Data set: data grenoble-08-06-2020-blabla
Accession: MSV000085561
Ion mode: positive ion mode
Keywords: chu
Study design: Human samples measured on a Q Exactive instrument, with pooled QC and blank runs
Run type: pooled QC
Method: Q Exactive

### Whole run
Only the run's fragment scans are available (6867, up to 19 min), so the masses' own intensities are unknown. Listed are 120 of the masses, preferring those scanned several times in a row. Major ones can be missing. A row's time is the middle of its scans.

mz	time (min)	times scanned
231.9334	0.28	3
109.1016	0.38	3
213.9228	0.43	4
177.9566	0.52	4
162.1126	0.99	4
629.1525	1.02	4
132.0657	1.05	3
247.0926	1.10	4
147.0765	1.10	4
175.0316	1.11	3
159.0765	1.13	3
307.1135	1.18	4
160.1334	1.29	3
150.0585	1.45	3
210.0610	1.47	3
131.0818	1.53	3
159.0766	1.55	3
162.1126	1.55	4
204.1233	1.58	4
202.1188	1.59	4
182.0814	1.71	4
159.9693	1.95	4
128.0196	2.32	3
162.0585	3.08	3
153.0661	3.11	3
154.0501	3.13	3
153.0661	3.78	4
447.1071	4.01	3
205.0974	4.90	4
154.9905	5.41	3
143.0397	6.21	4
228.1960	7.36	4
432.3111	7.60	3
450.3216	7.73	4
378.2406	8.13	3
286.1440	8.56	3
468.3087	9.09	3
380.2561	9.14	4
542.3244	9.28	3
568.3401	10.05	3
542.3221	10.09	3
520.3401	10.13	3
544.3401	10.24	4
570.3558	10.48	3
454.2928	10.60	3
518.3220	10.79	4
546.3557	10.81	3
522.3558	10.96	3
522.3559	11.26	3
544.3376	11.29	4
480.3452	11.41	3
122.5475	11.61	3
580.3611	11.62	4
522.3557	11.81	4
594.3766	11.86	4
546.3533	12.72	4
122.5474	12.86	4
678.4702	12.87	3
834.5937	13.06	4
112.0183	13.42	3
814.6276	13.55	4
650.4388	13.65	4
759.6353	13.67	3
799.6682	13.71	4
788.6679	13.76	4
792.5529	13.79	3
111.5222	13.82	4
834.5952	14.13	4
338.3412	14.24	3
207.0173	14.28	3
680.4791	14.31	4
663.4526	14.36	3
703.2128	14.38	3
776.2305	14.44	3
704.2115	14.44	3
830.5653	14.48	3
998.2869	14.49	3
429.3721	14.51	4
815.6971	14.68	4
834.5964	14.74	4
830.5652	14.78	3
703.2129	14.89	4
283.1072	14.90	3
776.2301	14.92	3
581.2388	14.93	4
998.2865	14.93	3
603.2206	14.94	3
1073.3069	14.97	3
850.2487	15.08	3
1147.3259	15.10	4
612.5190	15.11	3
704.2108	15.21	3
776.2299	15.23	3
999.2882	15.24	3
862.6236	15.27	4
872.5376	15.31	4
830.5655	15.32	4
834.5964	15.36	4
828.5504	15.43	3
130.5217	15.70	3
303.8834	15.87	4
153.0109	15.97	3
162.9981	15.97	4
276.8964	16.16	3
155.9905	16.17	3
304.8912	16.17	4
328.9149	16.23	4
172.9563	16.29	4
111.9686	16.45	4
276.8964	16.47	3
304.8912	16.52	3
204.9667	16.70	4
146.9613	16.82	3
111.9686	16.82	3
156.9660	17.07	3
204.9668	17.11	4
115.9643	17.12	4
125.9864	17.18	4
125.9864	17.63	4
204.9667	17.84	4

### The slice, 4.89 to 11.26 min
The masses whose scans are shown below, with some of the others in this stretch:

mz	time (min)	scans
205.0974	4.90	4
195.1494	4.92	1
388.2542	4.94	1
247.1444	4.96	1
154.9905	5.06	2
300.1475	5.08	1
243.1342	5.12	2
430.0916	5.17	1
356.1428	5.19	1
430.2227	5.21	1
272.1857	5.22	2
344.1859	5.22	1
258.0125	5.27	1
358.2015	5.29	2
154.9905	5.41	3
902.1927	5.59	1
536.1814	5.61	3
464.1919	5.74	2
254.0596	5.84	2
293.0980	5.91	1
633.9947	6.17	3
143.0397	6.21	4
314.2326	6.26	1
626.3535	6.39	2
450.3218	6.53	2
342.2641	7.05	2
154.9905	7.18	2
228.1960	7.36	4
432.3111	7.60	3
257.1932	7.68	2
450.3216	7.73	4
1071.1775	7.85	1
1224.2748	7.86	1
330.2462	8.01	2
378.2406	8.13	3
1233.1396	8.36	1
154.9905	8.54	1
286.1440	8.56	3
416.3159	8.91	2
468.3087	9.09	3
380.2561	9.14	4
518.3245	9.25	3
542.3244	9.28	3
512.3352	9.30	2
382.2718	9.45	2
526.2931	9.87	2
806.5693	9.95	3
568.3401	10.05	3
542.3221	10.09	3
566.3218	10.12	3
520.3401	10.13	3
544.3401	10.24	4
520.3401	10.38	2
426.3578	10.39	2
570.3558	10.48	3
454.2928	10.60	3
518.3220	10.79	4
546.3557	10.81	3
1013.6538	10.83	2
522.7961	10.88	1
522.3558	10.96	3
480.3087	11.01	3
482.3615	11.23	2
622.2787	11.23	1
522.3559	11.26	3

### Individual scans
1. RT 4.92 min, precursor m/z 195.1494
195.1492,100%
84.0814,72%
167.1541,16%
Ion formula C11H19N2O+; adduct and structure open.
Fragment ions: 195.1492 = precursor; 167.1541 = C10H19N2+ (CO lost); 84.0814 = C5H10N+

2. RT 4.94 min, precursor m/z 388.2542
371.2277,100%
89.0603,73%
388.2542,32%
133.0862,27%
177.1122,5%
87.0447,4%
[M+NH4]+ of C16H34O9: Octaethylene glycol, OCCOCCOCCOCCOCCOCCOCCOCCO. Class: Organooxygen compounds.
Possible structures for C16H34O9 [M+NH4]+ (probability): Octaethylene glycol, OCCOCCOCCOCCOCCOCCOCCOCCO 0.92; other 0.08
Fragment ions: 388.2542 = precursor; 371.2277 = C16H35O9+ (NH3 lost); 177.1122 = C8H17O4+ (*CCOCCOCCOCCO); 133.0862 = C6H13O3+ (*CCOCCOCCO); 89.0603 = C4H9O2+ (*CCOCCO); 87.0447 = C4H7O2+

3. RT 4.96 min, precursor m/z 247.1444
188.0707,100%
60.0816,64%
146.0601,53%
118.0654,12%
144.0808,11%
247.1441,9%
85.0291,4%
Neutral formula C14H18N2O2 ([M+H]+); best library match Hypaphorine, SMILES C[N+](C)(C)C(Cc1c[nH]c2ccccc12)C(=O)[O-]. Class: Organic acids and derivatives / Carboxylic acids and derivatives.
Fragment ions: 247.1441 = precursor; 188.0707 = C11H10NO2+ (C3H9N lost); 146.0601 = C9H8NO+; 144.0808 = C10H10N+; 118.0654 = C8H8N+ (*c1c[nH]c2ccccc12); 60.0816 = C3H10N+ protonated trimethylamine

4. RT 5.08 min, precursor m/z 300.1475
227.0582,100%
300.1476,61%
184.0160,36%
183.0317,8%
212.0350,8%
[M+H]+ of C14H22ClN3O2: Metoclopramide, CCN(CC)CCNC(=O)c1cc(Cl)c(N)cc1OC. Class: Benzene and substituted derivatives.
Possible structures for C14H22ClN3O2 [M+H]+ (probability): Metoclopramide, CCN(CC)CCNC(=O)c1cc(Cl)c(N)cc1OC 0.96; other 0.04
Fragment ions: 300.1476 = precursor; 227.0582 = C10H12ClN2O2+ (*CCNC(=O)c1cc(Cl)c(N)cc1OC); 184.0160 = C8H7ClNO2+ (*C(=O)c1cc(Cl)c(N)cc1OC); 183.0317 = C8H8ClN2O+

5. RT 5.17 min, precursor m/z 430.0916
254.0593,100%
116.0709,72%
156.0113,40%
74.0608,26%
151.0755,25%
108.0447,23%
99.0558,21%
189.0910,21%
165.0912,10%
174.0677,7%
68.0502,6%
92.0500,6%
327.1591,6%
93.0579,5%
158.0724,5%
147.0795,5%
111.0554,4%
Ion C16H20N3O9S+, likely [M+H]+ of C16H19N3O9S; structure open.
Possible structures for C16H19N3O9S [M+H]+ (probability): Cc1cc(N(C2OC(C(=O)O)C(O)C(O)C2O)S(=O)(=O)c2ccc(N)cc2)no1 0.43; Cc1cc(NS(=O)(=O)c2ccc(NC3OC(C(=O)O)C(O)C(O)C3O)cc2)no1 (in silico) 0.07; Cc1cc(N(C(=O)C2OC(O)C(O)C(O)C2O)S(=O)(=O)c2ccc(N)cc2)no1 0.04; other 0.46
Fragment ions: 254.0593 = C15H10O4+•; 189.0910 = C12H13O2+; 174.0677 = C9H8N3O+; 165.0912 = C10H13O2+; 158.0724 = C9H8N3+; 156.0113 = C6H6NO2S+; 151.0755 = C9H11O2+; 116.0709 = C5H10NO2+; 111.0554 = C5H7N2O+; 108.0447 = C6H6NO+; 99.0558 = C4H7N2O+; 92.0500 = C6H6N+; 74.0608 = C3H8NO+; 68.0502 = C4H6N+

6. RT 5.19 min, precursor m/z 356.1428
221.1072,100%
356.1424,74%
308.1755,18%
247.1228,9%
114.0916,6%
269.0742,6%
Ion C19H22N3O2S+, likely [M+H]+ of C19H21N3O2S; structure open. Class: Benzothiazepines.
Possible structures for C19H21N3O2S [M+H]+ (probability): O=S1c2ccccc2N=C(N2CCN(CCO)CC2)c2ccccc21 (in silico) 0.22; other 0.78
Fragment ions: 356.1424 = precursor; 221.1072 = C15H13N2+; 114.0916 = C6H12NO+

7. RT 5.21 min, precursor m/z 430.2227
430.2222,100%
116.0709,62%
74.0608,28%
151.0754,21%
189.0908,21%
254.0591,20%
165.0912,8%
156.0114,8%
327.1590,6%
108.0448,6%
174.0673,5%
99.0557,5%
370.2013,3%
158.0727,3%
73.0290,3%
Ion formula C24H32NO6+; adduct and structure open. Class: Isoquinolines and derivatives.
Possible structures for C24H31NO6 [M]+ (probability): COc1ccc(CC2c3cc(OC)c(OC)cc3CC[N+]2(C)CCC(=O)[O-])cc1OC 0.51; other 0.49
Fragment ions: 430.2222 = precursor; 370.2013 = C22H28NO4+ (C2H4O2 lost); 254.0591 = C15H10O4+•; 189.0908 = C12H13O2+; 165.0912 = C10H13O2+; 151.0754 = C9H11O2+; 116.0709 = C5H10NO2+; 108.0448 = C6H6NO+; 74.0608 = C3H8NO+; 73.0290 = C3H5O2+

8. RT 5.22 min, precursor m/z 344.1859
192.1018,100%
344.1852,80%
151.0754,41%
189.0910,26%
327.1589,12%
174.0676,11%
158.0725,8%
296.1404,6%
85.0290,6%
Putatively Tetrahydropapaverine (C20H25NO4, [M+H]+): COc1ccc(CC2NCCc3cc(OC)c(OC)cc32)cc1OC. (Organoheterocyclic compounds / Isoquinolines and derivatives).
Fragment ions: 344.1852 = precursor; 192.1018 = C11H14NO2+ (*C1NCCc2cc(OC)c(OC)cc21); 189.0910 = C12H13O2+; 174.0676 = C11H10O2+•; 151.0754 = C9H11O2+ (*Cc1ccc(OC)c(OC)c1)

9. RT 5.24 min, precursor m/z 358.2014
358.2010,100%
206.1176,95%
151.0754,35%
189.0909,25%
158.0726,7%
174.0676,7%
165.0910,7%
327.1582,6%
[M+H]+ of Laudanosine (C21H27NO4); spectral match. c1(OC)cc2c(cc1OC)C(Cc1ccc(OC)c(OC)c1)N(C)CC2 Isomers are not excluded. Class: Organoheterocyclic compounds / Isoquinolines and derivatives.
Fragment ions: 358.2010 = precursor; 206.1176 = C12H16NO2+ (*C1c2cc(OC)c(OC)cc2CCN1C); 189.0909 = C12H13O2+; 165.0910 = C10H13O2+; 151.0754 = C9H11O2+ (*Cc1ccc(OC)c(OC)c1)

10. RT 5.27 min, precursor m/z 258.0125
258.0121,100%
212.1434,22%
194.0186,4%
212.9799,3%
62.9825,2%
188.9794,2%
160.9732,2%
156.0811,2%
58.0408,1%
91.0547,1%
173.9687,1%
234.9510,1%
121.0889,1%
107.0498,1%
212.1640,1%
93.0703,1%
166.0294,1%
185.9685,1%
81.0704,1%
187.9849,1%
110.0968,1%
No annotation.

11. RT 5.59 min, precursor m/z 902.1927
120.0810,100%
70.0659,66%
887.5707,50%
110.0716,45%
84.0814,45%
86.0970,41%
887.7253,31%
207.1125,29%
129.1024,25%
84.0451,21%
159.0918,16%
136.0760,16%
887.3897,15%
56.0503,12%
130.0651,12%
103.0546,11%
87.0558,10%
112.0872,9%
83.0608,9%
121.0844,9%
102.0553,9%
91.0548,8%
No confident match or formula.

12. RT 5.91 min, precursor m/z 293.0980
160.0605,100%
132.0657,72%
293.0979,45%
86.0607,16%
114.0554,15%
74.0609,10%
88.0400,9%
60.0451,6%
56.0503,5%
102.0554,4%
Putatively EDTA (C10H16N2O8, [M+H]+): N(CCN(CC(=O)O)CC(=O)O)(CC(=O)O)CC(=O)O. Class: Organic acids and derivatives / Carboxylic acids and derivatives.
Fragment ions: 293.0979 = precursor; 160.0605 = C6H10NO4+ (*CCN(CC(=O)O)CC(=O)O); 132.0657 = C5H10NO3+; 114.0554 = C5H8NO2+; 102.0554 = C4H8NO2+; 88.0400 = C3H6NO2+; 86.0607 = C4H8NO+; 74.0609 = C3H8NO+; 60.0451 = C2H6NO+; 56.0503 = C3H6N+

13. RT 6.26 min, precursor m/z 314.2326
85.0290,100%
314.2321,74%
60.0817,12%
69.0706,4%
Level 3: CAR 10:1 | C17H31NO4 | [M+H]+.
Fragment ions: 314.2321 = precursor; 85.0290 = C4H5O2+; 69.0706 = C5H9+; 60.0817 = C3H10N+

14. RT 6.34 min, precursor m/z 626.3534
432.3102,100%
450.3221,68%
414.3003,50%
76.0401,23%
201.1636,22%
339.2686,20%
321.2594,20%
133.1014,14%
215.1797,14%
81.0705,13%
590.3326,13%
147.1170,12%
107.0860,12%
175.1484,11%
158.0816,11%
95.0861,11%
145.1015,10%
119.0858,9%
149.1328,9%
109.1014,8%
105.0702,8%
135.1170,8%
Ion formula C32H52NO11+; adduct and structure open. Class: Steroids and steroid derivatives.
Fragment ions: 590.3326 = C32H48NO9+ (2 H2O lost); 450.3221 = C26H44NO5+; 414.3003 = C26H40NO3+; 339.2686 = C24H35O+; 321.2594 = C24H33+; 215.1797 = C16H23+; 201.1636 = C15H21+; 175.1484 = C13H19+; 158.0816 = C7H12NO3+; 149.1328 = C11H17+; 147.1170 = C11H15+; 145.1015 = C11H13+; 135.1170 = C10H15+; 133.1014 = C10H13+; 119.0858 = C9H11+; 109.1014 = C8H13+; 107.0860 = C8H11+; 105.0702 = C8H9+; 95.0861 = C7H11+; 81.0705 = C6H9+; 76.0401 = C2H6NO2+

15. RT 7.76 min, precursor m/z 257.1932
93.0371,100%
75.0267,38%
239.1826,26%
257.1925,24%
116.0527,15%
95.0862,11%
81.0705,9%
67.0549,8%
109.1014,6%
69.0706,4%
Reads as aluminium adduct ion (AlC13H28NO2+).

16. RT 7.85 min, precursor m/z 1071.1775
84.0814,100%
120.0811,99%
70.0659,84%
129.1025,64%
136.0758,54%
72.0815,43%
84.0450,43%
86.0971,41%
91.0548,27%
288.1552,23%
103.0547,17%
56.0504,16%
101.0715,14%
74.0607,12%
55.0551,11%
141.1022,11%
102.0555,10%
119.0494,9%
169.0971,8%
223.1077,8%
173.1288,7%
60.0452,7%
Not annotated.

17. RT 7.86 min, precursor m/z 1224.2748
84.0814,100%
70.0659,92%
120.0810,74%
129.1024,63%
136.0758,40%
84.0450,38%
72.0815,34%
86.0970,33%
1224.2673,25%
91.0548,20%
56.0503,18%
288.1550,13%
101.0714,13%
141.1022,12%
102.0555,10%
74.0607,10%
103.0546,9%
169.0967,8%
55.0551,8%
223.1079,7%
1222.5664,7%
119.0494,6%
Unassigned.

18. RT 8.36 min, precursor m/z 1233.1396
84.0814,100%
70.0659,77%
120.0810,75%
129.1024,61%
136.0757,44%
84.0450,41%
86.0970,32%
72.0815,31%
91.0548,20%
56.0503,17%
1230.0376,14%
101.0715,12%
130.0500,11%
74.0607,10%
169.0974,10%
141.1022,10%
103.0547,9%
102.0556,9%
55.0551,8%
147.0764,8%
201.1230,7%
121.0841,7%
Unassigned.

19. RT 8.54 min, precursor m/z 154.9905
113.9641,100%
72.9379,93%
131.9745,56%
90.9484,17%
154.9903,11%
Reads as inorganic or metal-containing ion.

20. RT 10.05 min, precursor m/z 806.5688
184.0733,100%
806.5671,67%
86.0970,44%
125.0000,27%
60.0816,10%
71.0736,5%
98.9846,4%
No confident match or formula.

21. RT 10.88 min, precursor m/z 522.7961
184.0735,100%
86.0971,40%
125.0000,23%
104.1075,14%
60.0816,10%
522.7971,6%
Unassigned.

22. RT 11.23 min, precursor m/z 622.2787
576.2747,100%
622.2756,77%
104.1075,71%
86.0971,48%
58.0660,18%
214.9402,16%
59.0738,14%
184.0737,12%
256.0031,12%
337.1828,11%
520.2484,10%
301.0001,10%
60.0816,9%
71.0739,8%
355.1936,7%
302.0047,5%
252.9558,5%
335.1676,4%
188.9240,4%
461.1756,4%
Mass differences fit CH2O2 to 576.2747.

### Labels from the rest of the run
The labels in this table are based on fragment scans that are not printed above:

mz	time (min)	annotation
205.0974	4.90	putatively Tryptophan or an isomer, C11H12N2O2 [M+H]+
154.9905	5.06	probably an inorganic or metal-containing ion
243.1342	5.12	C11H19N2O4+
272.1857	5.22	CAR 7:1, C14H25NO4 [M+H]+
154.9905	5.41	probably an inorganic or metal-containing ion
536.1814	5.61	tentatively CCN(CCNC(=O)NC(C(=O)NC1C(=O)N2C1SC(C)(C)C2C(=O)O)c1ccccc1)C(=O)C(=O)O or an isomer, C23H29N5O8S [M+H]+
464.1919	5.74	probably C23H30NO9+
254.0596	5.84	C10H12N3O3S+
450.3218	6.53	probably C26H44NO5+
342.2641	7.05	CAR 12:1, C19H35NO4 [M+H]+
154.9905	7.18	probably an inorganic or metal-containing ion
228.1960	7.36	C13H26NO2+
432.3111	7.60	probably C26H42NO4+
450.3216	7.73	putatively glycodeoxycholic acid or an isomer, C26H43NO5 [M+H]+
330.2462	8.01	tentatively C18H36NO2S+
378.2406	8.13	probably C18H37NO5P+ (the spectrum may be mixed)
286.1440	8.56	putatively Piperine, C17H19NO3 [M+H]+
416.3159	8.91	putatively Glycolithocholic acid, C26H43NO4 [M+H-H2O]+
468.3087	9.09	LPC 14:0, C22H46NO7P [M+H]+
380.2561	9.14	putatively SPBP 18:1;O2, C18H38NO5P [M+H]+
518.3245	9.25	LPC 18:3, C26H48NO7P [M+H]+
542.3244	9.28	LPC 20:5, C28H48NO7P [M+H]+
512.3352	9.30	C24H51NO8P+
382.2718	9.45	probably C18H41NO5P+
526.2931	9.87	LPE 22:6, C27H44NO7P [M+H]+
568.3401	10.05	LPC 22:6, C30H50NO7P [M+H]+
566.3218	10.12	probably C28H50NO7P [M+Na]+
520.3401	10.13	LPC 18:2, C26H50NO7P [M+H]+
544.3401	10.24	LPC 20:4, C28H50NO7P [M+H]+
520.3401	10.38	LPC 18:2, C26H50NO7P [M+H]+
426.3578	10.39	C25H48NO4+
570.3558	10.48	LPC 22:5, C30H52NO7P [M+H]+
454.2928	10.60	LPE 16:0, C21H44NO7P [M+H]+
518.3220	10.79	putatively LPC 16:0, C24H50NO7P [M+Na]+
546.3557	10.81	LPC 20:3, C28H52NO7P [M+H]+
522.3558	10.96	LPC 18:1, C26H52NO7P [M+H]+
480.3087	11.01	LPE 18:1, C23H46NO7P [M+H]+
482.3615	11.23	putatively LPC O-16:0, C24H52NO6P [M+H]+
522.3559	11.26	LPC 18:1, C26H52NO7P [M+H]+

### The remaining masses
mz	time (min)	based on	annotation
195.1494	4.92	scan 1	C11H19N2O+
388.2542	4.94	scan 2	Octaethylene glycol, C16H34O9 [M+NH4]+, usually a lab contaminant
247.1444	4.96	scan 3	putatively Hypaphorine, C14H18N2O2 [M+H]+
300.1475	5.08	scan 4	Metoclopramide, C14H22ClN3O2 [M+H]+
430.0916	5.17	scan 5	probably C16H19N3O9S [M+H]+
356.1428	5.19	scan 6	probably C19H21N3O2S [M+H]+
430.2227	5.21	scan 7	C24H32NO6+
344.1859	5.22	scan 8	putatively Tetrahydropapaverine, C20H25NO4 [M+H]+
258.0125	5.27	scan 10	unassigned
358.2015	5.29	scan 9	putatively Laudanosine, C21H27NO4 [M+H]+
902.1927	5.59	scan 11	unassigned
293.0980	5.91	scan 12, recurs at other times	putatively EDTA, C10H16N2O8 [M+H]+, usually a lab contaminant (perhaps background, or a peak's tail)
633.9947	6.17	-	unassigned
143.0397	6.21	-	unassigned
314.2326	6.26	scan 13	CAR 10:1, C17H31NO4 [M+H]+
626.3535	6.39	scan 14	C32H52NO11+
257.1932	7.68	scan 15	probably an aluminium adduct ion
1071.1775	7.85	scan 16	unassigned
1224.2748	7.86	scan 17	unassigned
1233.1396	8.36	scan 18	unassigned
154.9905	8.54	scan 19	probably an inorganic or metal-containing ion
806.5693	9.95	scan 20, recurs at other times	unassigned (perhaps background, or a peak's tail)
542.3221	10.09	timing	probably [M+Na]+ of the molecule that gives 520.3401 (LPC 18:2)
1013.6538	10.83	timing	probably [2M+Na]+ of the molecule that gives 518.3220 (putatively LPC 16:0)
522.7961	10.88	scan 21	unassigned
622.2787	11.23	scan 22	unassigned

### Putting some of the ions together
- At 10.13 min, 2 masses probably come from one molecule, LPC 18:2 (C26H50NO7P): 520.3401 [M+H]+ and 542.3221 [M+Na]+.
- At 10.79 min, 2 masses probably come from one molecule, putatively LPC 16:0 (C24H50NO7P): 518.3220 [M+Na]+ and 1013.6538 [2M+Na]+.